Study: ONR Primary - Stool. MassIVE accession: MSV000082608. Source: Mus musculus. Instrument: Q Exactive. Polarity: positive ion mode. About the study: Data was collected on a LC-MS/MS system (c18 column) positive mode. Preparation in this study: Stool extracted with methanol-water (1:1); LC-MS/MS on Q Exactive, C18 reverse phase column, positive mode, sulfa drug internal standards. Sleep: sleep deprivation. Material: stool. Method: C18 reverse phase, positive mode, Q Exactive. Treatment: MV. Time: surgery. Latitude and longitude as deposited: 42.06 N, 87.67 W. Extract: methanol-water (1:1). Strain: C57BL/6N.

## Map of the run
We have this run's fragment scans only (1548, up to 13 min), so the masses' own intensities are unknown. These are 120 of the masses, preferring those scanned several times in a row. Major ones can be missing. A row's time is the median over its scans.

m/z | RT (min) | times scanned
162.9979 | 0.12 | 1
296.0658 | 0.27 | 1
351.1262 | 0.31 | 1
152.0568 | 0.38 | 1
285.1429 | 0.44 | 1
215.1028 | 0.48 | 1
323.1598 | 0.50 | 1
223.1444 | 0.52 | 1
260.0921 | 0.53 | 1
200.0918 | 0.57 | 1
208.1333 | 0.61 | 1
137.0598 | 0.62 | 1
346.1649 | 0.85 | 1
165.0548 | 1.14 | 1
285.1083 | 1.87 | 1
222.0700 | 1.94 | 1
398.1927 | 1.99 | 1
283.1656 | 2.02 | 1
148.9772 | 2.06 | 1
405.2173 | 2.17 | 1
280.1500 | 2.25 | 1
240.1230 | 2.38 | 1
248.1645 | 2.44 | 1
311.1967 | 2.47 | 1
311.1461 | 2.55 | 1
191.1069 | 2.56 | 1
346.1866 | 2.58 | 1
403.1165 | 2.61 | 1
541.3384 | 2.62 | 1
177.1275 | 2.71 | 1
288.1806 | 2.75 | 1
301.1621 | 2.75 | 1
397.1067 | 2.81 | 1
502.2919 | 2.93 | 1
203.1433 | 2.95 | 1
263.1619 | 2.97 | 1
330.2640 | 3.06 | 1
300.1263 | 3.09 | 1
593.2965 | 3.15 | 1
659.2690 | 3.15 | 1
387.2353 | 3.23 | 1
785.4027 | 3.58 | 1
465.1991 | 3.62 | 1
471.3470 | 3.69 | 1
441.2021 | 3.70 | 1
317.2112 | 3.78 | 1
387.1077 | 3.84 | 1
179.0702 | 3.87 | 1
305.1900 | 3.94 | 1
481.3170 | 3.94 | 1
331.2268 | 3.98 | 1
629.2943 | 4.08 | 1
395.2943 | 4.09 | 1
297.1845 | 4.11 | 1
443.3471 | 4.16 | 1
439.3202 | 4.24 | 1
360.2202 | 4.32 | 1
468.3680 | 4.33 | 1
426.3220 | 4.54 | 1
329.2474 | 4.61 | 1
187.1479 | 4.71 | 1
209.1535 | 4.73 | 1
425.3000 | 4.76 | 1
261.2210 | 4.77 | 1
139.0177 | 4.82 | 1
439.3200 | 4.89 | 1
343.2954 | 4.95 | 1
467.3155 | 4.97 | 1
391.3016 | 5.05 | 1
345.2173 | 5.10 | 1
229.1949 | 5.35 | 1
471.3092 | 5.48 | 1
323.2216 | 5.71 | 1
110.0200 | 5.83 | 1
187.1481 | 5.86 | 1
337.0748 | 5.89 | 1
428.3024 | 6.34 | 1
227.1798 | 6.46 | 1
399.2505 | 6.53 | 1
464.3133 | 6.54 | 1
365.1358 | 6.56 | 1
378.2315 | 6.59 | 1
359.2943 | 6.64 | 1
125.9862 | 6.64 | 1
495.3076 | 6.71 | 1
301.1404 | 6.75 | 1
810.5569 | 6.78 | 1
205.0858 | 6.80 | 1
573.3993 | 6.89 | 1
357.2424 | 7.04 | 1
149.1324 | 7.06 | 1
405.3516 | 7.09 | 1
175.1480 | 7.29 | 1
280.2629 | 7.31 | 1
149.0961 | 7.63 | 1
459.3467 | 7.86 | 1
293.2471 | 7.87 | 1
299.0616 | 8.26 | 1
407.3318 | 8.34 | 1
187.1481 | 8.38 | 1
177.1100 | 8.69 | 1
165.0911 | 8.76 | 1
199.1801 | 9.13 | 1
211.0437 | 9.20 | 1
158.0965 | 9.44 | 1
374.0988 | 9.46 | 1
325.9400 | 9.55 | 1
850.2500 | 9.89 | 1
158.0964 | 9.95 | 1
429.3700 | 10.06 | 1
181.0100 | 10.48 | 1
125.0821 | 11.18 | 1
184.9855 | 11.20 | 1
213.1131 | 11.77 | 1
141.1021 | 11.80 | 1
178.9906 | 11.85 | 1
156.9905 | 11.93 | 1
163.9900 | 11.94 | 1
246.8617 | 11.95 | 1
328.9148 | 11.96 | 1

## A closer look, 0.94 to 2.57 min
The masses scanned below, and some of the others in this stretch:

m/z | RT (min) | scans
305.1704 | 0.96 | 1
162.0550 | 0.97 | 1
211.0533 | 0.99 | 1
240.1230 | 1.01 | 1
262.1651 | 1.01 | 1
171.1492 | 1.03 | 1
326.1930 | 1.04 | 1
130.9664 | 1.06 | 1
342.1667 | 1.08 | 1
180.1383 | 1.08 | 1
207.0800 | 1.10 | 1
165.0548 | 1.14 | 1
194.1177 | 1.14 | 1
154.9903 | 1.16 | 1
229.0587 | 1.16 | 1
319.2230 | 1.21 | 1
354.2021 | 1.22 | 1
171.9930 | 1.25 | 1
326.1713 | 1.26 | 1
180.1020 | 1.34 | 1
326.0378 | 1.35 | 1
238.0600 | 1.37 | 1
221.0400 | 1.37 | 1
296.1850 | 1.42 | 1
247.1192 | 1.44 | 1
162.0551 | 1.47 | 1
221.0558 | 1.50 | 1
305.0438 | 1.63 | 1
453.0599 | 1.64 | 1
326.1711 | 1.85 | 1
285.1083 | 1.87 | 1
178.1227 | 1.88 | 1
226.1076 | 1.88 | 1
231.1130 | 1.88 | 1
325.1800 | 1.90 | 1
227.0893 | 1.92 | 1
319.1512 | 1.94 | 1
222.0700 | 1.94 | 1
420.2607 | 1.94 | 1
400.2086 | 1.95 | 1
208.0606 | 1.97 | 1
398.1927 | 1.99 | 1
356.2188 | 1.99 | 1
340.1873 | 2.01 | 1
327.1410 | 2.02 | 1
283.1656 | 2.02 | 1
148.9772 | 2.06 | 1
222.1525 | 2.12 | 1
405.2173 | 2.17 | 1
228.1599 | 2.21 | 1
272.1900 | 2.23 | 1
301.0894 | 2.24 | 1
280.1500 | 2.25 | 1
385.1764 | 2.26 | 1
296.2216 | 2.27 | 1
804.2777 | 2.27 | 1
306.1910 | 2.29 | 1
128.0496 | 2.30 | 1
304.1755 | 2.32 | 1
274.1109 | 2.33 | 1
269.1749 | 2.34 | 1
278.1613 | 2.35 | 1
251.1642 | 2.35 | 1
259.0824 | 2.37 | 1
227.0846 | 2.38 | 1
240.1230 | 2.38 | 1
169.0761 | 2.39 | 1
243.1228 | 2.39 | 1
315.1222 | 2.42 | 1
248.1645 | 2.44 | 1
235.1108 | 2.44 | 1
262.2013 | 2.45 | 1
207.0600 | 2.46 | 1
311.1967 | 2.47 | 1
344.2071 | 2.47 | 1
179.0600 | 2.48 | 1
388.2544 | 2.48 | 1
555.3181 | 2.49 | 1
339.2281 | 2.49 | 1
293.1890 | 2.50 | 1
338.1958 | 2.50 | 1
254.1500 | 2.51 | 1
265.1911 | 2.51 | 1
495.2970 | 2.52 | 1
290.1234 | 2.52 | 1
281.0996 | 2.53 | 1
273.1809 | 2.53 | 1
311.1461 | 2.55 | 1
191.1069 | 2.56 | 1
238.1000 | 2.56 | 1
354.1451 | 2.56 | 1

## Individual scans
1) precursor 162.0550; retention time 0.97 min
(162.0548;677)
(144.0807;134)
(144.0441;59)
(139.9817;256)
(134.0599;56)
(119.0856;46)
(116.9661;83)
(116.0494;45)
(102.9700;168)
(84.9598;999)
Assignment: Best ion formula, uncertain: C9H8NO2+. Some main peaks are unassigned, so the spectrum may be mixed.

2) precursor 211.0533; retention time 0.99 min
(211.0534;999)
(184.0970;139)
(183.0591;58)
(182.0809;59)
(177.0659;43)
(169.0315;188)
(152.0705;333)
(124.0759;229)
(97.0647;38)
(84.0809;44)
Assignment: Best ion formula, uncertain: C9H11N2O2S+. Confidence 0.51.
Fragment ions: m/z 211.0534 precursor; m/z 183.0591 C8H11N2OS+; m/z 177.0659 C9H9N2O2+; m/z 169.0315 C8H9O2S+; m/z 152.0705 C8H10NO2+; m/z 124.0759 C7H10NO+; m/z 97.0647 C6H9O+
Chance of each structure for C9H10N2O2S [M+H]+: 5-cyclopentylidene-2-sulfanylidene-1,3-diazinane-4,6-dione, O=C1NC(=S)NC(=O)C1=C1CCCC1: 14%; 3-sulfanylidene-2,4-diazaspiro[5.5]undec-9-ene-1,5-dione, O=C1NC(=S)NC(=O)C12CC=CCC2: 7%; CC=C(C)C=C1C(=O)NC(=S)NC1=O: 3%; Cc1c(O)c(C)c2nc(N)sc2c1O (in silico): 3%; not listed: 73%

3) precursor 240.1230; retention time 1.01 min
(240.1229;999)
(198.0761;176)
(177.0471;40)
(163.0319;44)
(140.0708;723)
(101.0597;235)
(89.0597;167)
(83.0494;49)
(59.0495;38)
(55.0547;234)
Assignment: The ion is C12H18NO4+. A better scan would help confirm this. Confidence 0.96.
Fragment ions: m/z 240.1229 precursor; m/z 198.0761 C9H12NO4+; m/z 140.0708 C7H10NO2+; m/z 101.0597 C5H9O2+; m/z 89.0597 C4H9O2+; m/z 83.0494 C5H7O+; m/z 59.0495 C3H7O+; m/z 55.0547 C4H7+

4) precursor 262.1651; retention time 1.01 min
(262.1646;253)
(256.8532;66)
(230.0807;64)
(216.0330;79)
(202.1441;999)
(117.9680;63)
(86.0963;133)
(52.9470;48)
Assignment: Best ion formula, uncertain: C12H24NO5+. Confidence 0.71.
Fragment ions: m/z 262.1646 precursor; m/z 202.1441 C10H20NO3+; m/z 86.0963 C5H12N+

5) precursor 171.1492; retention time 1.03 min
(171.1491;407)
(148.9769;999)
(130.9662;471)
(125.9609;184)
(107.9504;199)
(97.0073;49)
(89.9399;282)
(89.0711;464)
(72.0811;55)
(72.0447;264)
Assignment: Best ion formula, uncertain: C9H19N2O+. Some main peaks are unassigned, so the spectrum may be mixed.

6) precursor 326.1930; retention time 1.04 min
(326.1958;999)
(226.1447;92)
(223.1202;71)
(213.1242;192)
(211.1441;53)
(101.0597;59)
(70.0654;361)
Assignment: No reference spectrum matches. No formula scored well. By mass alone: 101.0597 C5H9O2+, 70.0654 C4H8N+. Commonly read as 70.0654 (proline immonium), though other structures fit.

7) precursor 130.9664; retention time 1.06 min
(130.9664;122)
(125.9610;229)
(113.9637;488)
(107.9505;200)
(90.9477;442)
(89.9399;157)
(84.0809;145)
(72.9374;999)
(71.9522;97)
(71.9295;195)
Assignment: Likely inorganic or metal-containing ion. Confidence 0.80.

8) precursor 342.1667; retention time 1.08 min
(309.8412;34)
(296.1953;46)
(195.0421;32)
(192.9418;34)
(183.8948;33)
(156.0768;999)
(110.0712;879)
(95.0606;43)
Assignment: Best ion formula, uncertain: C15H24N3O6+. A better scan would help confirm this. Confidence 0.70.
Fragment ions: m/z 156.0768 C6H10N3O2+; m/z 110.0712 C5H8N3+; m/z 95.0606 C5H7N2+

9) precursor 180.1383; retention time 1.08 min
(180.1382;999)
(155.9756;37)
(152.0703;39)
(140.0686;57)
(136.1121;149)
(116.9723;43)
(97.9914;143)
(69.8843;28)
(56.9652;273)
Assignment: Best ion formula, uncertain: C11H18NO+. A better scan would help confirm this.

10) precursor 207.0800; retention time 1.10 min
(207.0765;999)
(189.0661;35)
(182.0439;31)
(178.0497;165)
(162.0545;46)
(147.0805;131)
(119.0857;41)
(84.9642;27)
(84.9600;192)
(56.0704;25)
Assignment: Likely calcium adduct ion: CaC9H15N2O+. Confidence 0.52.

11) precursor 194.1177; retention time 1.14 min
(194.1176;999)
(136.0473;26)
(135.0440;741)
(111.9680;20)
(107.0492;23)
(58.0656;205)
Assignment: Ion C11H16NO2+, likely [M]+ of C11H16NO2; structure open. Confidence 0.88.
Fragment ions: m/z 194.1176 precursor; m/z 135.0440 C8H7O2+; m/z 58.0656 C3H8N+
Chance of each structure for C11H16NO2 [M]+: (4-carboxyphenyl)methyl-trimethylazanium, C[N+](C)(C)Cc1ccc(C(=O)O)cc1: 50%; (3-carboxyphenyl)methyl-trimethylazanium, C[N+](C)(C)Cc1cccc(C(=O)O)c1: 6%; not listed: 44%

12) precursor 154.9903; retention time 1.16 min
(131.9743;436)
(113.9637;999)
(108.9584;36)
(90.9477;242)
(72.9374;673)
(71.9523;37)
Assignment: Likely inorganic or metal-containing ion. Confidence 0.80.

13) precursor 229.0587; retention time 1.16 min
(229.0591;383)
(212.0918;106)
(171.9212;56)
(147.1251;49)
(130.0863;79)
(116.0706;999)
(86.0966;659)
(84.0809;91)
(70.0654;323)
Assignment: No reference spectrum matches. No formula scored well. By mass alone: 116.0706 C5H10NO2+, 70.0654 C4H8N+. Commonly read as 70.0654 (proline immonium), though other structures fit.

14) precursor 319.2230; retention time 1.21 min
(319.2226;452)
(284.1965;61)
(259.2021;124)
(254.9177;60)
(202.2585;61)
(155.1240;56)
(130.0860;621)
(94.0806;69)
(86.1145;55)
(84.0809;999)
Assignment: Ion C15H31N2O5+, likely [M+H]+ of C15H30N2O5; structure open. Confidence 0.88.
Fragment ions: m/z 319.2226 precursor; m/z 259.2021 C13H27N2O3+; m/z 130.0860 C6H12NO2+; m/z 84.0809 C5H10N+
Chance of each structure for C15H30N2O5 [M+H]+: Pegvaliase, COCCOCCCCCC(=O)NCCCCC(N)C(=O)O: 35%; not listed: 65%

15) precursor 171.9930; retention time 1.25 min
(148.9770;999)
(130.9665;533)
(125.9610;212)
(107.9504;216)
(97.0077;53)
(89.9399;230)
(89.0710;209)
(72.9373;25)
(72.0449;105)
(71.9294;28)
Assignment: Likely inorganic or metal-containing ion. Confidence 0.80.

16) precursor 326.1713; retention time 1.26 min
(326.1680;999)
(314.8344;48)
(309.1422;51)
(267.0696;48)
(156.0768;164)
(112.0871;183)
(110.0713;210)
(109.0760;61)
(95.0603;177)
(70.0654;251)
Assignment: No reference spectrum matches. Ranked ion formulas (unconfirmed): C15H24N3O5+ 0.87. Top candidate: [M+H]+ of C15H23N3O5. Under C15H24N3O5+: assigned ions: 156.0768 C6H10N3O2+, 112.0871 C5H10N3+, 110.0713 C5H8N3+, 109.0760 C6H9N2+, 95.0603 C5H7N2+, 70.0654 C4H8N+.

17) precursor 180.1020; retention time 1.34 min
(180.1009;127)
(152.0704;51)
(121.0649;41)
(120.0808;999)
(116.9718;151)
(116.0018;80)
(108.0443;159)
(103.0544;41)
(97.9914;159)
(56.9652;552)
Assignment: [M+H]+ of C10H13NO2; best candidate, uncertain: Methyl l-phenylalaninate, COC(=O)C(N)Cc1ccccc1. Confidence 0.59.
Fragment ions: m/z 180.1009 precursor; m/z 152.0704 C8H10NO2+; m/z 121.0649 C8H9O+; m/z 120.0808 C8H10N+; m/z 108.0443 C6H6NO+; m/z 103.0544 C8H7+
Chance of each structure for C10H13NO2 [M+H]+: Methyl l-phenylalaninate, COC(=O)C(N)Cc1ccccc1: 59%; not listed: 41%

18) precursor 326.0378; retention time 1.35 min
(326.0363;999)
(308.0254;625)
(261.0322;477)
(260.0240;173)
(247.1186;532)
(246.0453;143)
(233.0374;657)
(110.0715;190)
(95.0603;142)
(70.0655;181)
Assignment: [M+H]+ of C11H11N5O3S2, probably Urothion, CSc1c(C(O)CO)sc2nc3nc(N)[nH]c(=O)c3nc12. Confidence 0.73.
Fragment ions: m/z 326.0363 precursor; m/z 261.0322 C10H7N5O2S+•; m/z 260.0240 C10H6N5O2S+; m/z 246.0453 C10H8N5OS+; m/z 110.0715 C5H8N3+; m/z 95.0603 C5H7N2+; m/z 70.0655 C4H8N+
Chance of each structure for C11H11N5O3S2 [M+H]+: Urothion, CSc1c(C(O)CO)sc2nc3nc(N)[nH]c(=O)c3nc12: 73%; not listed: 27%

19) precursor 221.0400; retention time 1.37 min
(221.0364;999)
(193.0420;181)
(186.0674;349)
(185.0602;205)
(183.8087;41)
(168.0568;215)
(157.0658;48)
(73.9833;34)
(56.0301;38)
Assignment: Likely calcium adduct ion: CaC11H14Cl+. Confidence 0.57.

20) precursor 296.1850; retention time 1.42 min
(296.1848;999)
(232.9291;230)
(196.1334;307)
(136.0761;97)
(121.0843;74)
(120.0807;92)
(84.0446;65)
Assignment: Ion C16H26NO4+, likely [M+H]+ of C16H25NO4; structure open. A better scan would help confirm this. Confidence 0.76.
Fragment ions: m/z 296.1848 precursor; m/z 196.1334 C11H18NO2+; m/z 136.0761 C8H10NO+; m/z 120.0807 C8H10N+; m/z 84.0446 C4H6NO+

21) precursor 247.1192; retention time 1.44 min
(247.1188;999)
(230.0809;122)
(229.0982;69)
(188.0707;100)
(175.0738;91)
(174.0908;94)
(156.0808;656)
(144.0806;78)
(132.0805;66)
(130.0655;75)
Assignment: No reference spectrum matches. Ranked ion formulas (unconfirmed): C12H15N4O2+ 0.89. Under C12H15N4O2+: fragment formulas: 188.0707 C11H10NO2+, 174.0908 C11H12NO+, 156.0808 C11H10N+, 144.0806 C10H10N+, 132.0805 C9H10N+, 130.0655 C9H8N+.

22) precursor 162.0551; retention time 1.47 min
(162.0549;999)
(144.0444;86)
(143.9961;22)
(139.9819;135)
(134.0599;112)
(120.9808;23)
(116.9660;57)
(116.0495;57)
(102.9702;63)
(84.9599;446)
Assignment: Best ion formula, uncertain: C9H8NO2+.

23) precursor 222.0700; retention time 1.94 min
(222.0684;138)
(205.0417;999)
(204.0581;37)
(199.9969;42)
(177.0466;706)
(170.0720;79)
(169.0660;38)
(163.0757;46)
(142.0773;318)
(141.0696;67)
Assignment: The ion is C12H13ClNO+. Confidence 0.92.
Fragment ions: m/z 222.0684 precursor; m/z 205.0417 C12H10ClO+; m/z 177.0466 C11H10Cl+; m/z 142.0773 C11H10+•; m/z 141.0696 C11H9+

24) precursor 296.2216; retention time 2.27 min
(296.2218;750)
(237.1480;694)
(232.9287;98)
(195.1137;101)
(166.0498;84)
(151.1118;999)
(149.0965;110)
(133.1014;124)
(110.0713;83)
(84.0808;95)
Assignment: Ion C17H30NO3+, likely [M]+ of C17H30NO3; structure open. Confidence 0.90.
Fragment ions: m/z 296.2218 precursor; m/z 237.1480 C14H21O3+; m/z 151.1118 C10H15O+; m/z 149.0965 C10H13O+; m/z 133.1014 C10H13+; m/z 84.0808 C5H10N+
Chance of each structure for C17H30NO3 [M]+: CCC=CCC1C(=O)CCC1CC(=O)OCC[N+](C)(C)C (in silico): 13%; C[N+](C)(C)CCOC(=O)CC12CC3CC(CC(O)(C3)C1)C2 (in silico): 6%; not listed: 81%

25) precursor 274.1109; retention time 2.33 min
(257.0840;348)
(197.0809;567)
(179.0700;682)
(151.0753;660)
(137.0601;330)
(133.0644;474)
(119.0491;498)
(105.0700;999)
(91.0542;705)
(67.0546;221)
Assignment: Best ion formula, uncertain: C12H20NO4S+. Confidence 0.80.
Fragment ions: m/z 257.0840 C12H17O4S+; m/z 197.0809 C10H13O4+; m/z 179.0700 C10H11O3+; m/z 151.0753 C9H11O2+; m/z 137.0601 C8H9O2+; m/z 133.0644 C9H9O+; m/z 119.0491 C8H7O+; m/z 105.0700 C8H9+; m/z 91.0542 C7H7+; m/z 67.0546 C5H7+

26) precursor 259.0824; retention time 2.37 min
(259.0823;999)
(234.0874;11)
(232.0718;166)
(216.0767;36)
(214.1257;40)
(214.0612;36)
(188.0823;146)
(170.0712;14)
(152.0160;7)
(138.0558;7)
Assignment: Ion C12H11N4O3+, likely [M+H]+ of C12H10N4O3; structure open. Confidence 0.97.
Fragment ions: m/z 259.0823 precursor; m/z 232.0718 C11H10N3O3+; m/z 216.0767 C11H10N3O2+; m/z 214.0612 C11H8N3O2+; m/z 188.0823 C10H10N3O+; m/z 170.0712 C10H8N3+; m/z 138.0558 C7H8NO2+
Chance of each structure for C12H10N4O3 [M+H]+: 8-methoxy-7-methyl-1H-benzo[g]pteridine-2,4-dione, COc1cc2nc3[nH]c(=O)[nH]c(=O)c3nc2cc1C: 10%; 11-hydroxylumichrome, Cc1cc2nc3[nH]c(=O)[nH]c(=O)c3nc2cc1CO: 7%; not listed: 83%

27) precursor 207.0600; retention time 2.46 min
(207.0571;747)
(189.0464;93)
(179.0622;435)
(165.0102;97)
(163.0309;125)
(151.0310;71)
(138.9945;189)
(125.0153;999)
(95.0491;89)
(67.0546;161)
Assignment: The ion is C12H12ClO+. Confidence 0.92. Likely class: Benzene and substituted derivatives.
Fragment ions: m/z 207.0571 precursor; m/z 189.0464 C12H10Cl+; m/z 179.0622 C11H12Cl+; m/z 165.0102 C9H6ClO+; m/z 163.0309 C10H8Cl+; m/z 151.0310 C9H8Cl+; m/z 138.9945 C7H4ClO+; m/z 125.0153 C7H6Cl+; m/z 95.0491 C6H7O+; m/z 67.0546 C5H7+

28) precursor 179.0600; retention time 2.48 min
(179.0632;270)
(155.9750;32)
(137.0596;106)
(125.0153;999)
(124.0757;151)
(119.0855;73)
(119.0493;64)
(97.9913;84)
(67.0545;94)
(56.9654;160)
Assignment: Ion C11H12Cl+, likely [M+H]+ of C11H11Cl; structure open. Confidence 0.78.
Fragment ions: m/z 179.0632 precursor; m/z 125.0153 C7H6Cl+; m/z 119.0855 C9H11+; m/z 67.0545 C5H7+

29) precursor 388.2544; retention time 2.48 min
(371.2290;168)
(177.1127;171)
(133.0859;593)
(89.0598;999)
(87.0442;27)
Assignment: [M+NH4]+ of C16H34O9, probably Octaethylene glycol, OCCOCCOCCOCCOCCOCCOCCOCCO. Confidence 0.90.
Fragment ions: m/z 371.2290 C16H35O9+; m/z 177.1127 C8H17O4+; m/z 133.0859 C6H13O3+; m/z 89.0598 C4H9O2+
Chance of each structure for C16H34O9 [M+NH4]+: Octaethylene glycol, OCCOCCOCCOCCOCCOCCOCCOCCO: 90%; not listed: 10%

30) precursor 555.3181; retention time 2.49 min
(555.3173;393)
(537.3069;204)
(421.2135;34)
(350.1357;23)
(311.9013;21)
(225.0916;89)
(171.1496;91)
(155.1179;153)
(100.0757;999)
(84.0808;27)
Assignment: Best ion formula, uncertain: C30H43N4O6+. A better scan would help confirm this. Confidence 0.69.
Fragment ions: m/z 555.3173 precursor; m/z 537.3069 C30H41N4O5+; m/z 225.0916 C15H13O2+; m/z 171.1496 C9H19N2O+; m/z 155.1179 C8H15N2O+; m/z 100.0757 C5H10NO+

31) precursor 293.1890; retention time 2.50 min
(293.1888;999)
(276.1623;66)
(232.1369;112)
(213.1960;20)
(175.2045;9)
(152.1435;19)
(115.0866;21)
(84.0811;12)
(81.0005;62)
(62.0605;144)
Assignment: Best ion formula, uncertain: C13H29N2O3S+. Confidence 0.76.
Fragment ions: m/z 293.1888 precursor; m/z 276.1623 C13H26NO3S+; m/z 232.1369 C11H22NO2S+; m/z 213.1960 C12H25N2O+; m/z 152.1435 C10H18N+; m/z 115.0866 C5H11N2O+; m/z 84.0811 C5H10N+; m/z 81.0005 CH5O2S+; m/z 62.0605 C2H8NO+

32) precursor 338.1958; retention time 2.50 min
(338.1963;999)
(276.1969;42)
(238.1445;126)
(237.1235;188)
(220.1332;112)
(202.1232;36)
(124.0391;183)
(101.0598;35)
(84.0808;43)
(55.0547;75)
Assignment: Best ion formula, uncertain: C18H28NO5+. A better scan would help confirm this. Confidence 0.69.
Fragment ions: m/z 338.1963 precursor; m/z 276.1969 C17H26NO2+; m/z 238.1445 C13H20NO3+; m/z 220.1332 C13H18NO2+; m/z 202.1232 C13H16NO+; m/z 124.0391 C6H6NO2+; m/z 101.0598 C5H9O2+; m/z 84.0808 C5H10N+; m/z 55.0547 C4H7+
Chance of each structure for C18H27NO5 [M+H]+: Neosarranicine, CC=C(C)C(=O)OC1CCN2CCC(COC(=O)C(=CC)CO)C12: 14%; 3,6-tigloyloxy-7-hydroxytropane, CC=C(C)C(=O)OC1CC2C(O)C(OC(=O)C(C)=CC)C(C1)N2C: 6%; not listed: 80%

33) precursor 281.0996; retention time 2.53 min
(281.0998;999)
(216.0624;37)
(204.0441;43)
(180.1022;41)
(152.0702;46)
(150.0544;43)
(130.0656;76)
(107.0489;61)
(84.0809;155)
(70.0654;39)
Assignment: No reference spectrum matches. No formula scored well. By mass alone: 130.0656 C9H8N+, 84.0809 C5H10N+, 70.0654 C4H8N+. Commonly read as 130.0656 (indole methylene), 84.0809 (lysine or pipecolate immonium), 70.0654 (proline immonium), though other structures fit.

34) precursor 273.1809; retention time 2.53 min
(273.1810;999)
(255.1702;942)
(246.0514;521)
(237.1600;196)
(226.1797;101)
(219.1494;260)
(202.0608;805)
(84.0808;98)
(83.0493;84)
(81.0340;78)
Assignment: Best ion formula, uncertain: C13H25N2O4+. A better scan would help confirm this. Confidence 0.88.
Fragment ions: m/z 273.1810 precursor; m/z 255.1702 C13H23N2O3+; m/z 237.1600 C13H21N2O2+; m/z 219.1494 C13H19N2O+; m/z 84.0808 C5H10N+; m/z 83.0493 C5H7O+; m/z 81.0340 C5H5O+

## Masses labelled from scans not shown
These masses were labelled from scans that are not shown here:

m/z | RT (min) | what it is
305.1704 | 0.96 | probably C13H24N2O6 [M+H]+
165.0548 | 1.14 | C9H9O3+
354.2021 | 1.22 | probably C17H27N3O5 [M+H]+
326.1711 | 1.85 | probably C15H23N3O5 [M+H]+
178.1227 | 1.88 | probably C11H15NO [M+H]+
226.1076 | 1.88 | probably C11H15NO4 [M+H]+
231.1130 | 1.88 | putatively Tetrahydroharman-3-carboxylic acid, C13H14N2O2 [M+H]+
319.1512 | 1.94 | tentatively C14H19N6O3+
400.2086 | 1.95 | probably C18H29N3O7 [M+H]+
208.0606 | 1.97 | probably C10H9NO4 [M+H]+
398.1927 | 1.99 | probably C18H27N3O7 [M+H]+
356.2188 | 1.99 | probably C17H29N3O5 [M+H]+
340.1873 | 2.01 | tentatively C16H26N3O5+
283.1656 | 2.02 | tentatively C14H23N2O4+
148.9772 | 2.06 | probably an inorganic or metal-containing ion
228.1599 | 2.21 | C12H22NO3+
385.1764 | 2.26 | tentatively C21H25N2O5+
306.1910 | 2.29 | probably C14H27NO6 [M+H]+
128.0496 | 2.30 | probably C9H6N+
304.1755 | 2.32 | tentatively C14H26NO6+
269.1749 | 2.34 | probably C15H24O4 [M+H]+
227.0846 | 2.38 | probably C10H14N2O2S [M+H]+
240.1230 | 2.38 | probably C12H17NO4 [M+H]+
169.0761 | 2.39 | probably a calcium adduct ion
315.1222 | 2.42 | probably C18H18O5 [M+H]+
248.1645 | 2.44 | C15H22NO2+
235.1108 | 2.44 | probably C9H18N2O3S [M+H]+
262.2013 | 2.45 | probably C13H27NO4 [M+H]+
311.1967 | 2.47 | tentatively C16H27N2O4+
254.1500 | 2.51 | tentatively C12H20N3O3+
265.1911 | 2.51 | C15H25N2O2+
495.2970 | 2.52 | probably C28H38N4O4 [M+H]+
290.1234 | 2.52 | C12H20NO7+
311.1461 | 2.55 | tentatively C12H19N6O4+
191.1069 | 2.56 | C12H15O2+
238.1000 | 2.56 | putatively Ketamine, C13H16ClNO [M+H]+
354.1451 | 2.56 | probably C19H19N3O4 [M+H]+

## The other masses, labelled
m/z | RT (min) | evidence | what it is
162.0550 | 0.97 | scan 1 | tentatively C9H8NO2+ (the spectrum may be mixed)
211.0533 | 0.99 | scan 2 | tentatively C9H11N2O2S+
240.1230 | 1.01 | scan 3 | probably C12H18NO4+
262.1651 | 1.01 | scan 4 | tentatively C12H24NO5+
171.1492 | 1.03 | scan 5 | tentatively C9H19N2O+ (the spectrum may be mixed)
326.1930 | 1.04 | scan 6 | not assigned
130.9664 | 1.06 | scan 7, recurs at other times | probably an inorganic or metal-containing ion (perhaps background, or a peak's tail)
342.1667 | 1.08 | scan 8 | tentatively C15H24N3O6+
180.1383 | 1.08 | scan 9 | tentatively C11H18NO+
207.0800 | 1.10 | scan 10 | probably a calcium adduct ion
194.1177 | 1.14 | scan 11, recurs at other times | probably C11H16NO2 [M]+ (perhaps background, or a peak's tail)
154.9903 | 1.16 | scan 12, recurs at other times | probably an inorganic or metal-containing ion (perhaps background, or a peak's tail)
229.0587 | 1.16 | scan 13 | not assigned
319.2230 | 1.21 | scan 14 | probably C15H30N2O5 [M+H]+
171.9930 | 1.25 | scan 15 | probably an inorganic or metal-containing ion
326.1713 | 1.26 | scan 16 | not assigned
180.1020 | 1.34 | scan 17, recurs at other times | tentatively Methyl l-phenylalaninate, C10H13NO2 [M+H]+ (perhaps background, or a peak's tail)
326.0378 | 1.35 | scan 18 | likely Urothion, C11H11N5O3S2 [M+H]+
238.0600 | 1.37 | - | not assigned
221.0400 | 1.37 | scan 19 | probably a calcium adduct ion
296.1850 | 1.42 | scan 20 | probably C16H25NO4 [M+H]+
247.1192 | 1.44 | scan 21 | not assigned
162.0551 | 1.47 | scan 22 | tentatively C9H8NO2+
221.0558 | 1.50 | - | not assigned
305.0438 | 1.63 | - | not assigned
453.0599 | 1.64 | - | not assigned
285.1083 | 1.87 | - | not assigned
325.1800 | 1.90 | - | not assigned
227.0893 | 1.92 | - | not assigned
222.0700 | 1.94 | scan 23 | C12H13ClNO+
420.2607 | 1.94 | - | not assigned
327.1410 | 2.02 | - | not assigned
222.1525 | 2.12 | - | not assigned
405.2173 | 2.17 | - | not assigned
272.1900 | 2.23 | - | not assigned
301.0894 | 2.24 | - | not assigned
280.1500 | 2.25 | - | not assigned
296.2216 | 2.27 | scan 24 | probably C17H30NO3 [M]+
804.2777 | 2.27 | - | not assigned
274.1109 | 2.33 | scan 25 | tentatively C12H20NO4S+
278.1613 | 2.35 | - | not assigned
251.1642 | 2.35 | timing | probably [M+H-H2O]+ of the molecule that gives 269.1749 (C15H24O4)
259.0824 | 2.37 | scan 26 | probably C12H10N4O3 [M+H]+
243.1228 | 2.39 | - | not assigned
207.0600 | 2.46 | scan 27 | C12H12ClO+
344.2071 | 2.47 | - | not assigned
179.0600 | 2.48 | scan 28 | probably C11H11Cl [M+H]+
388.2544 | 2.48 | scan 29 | likely Octaethylene glycol, C16H34O9 [M+NH4]+, usually a lab contaminant
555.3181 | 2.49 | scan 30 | tentatively C30H43N4O6+
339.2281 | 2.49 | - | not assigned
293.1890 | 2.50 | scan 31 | tentatively C13H29N2O3S+
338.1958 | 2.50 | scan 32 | tentatively C18H28NO5+
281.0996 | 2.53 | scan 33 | not assigned
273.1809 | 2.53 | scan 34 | tentatively C13H25N2O4+

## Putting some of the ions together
- At 2.34 min, 2 masses probably come from one molecule, C15H24O4: 269.1749 [M+H]+ and 251.1642 [M+H-H2O]+.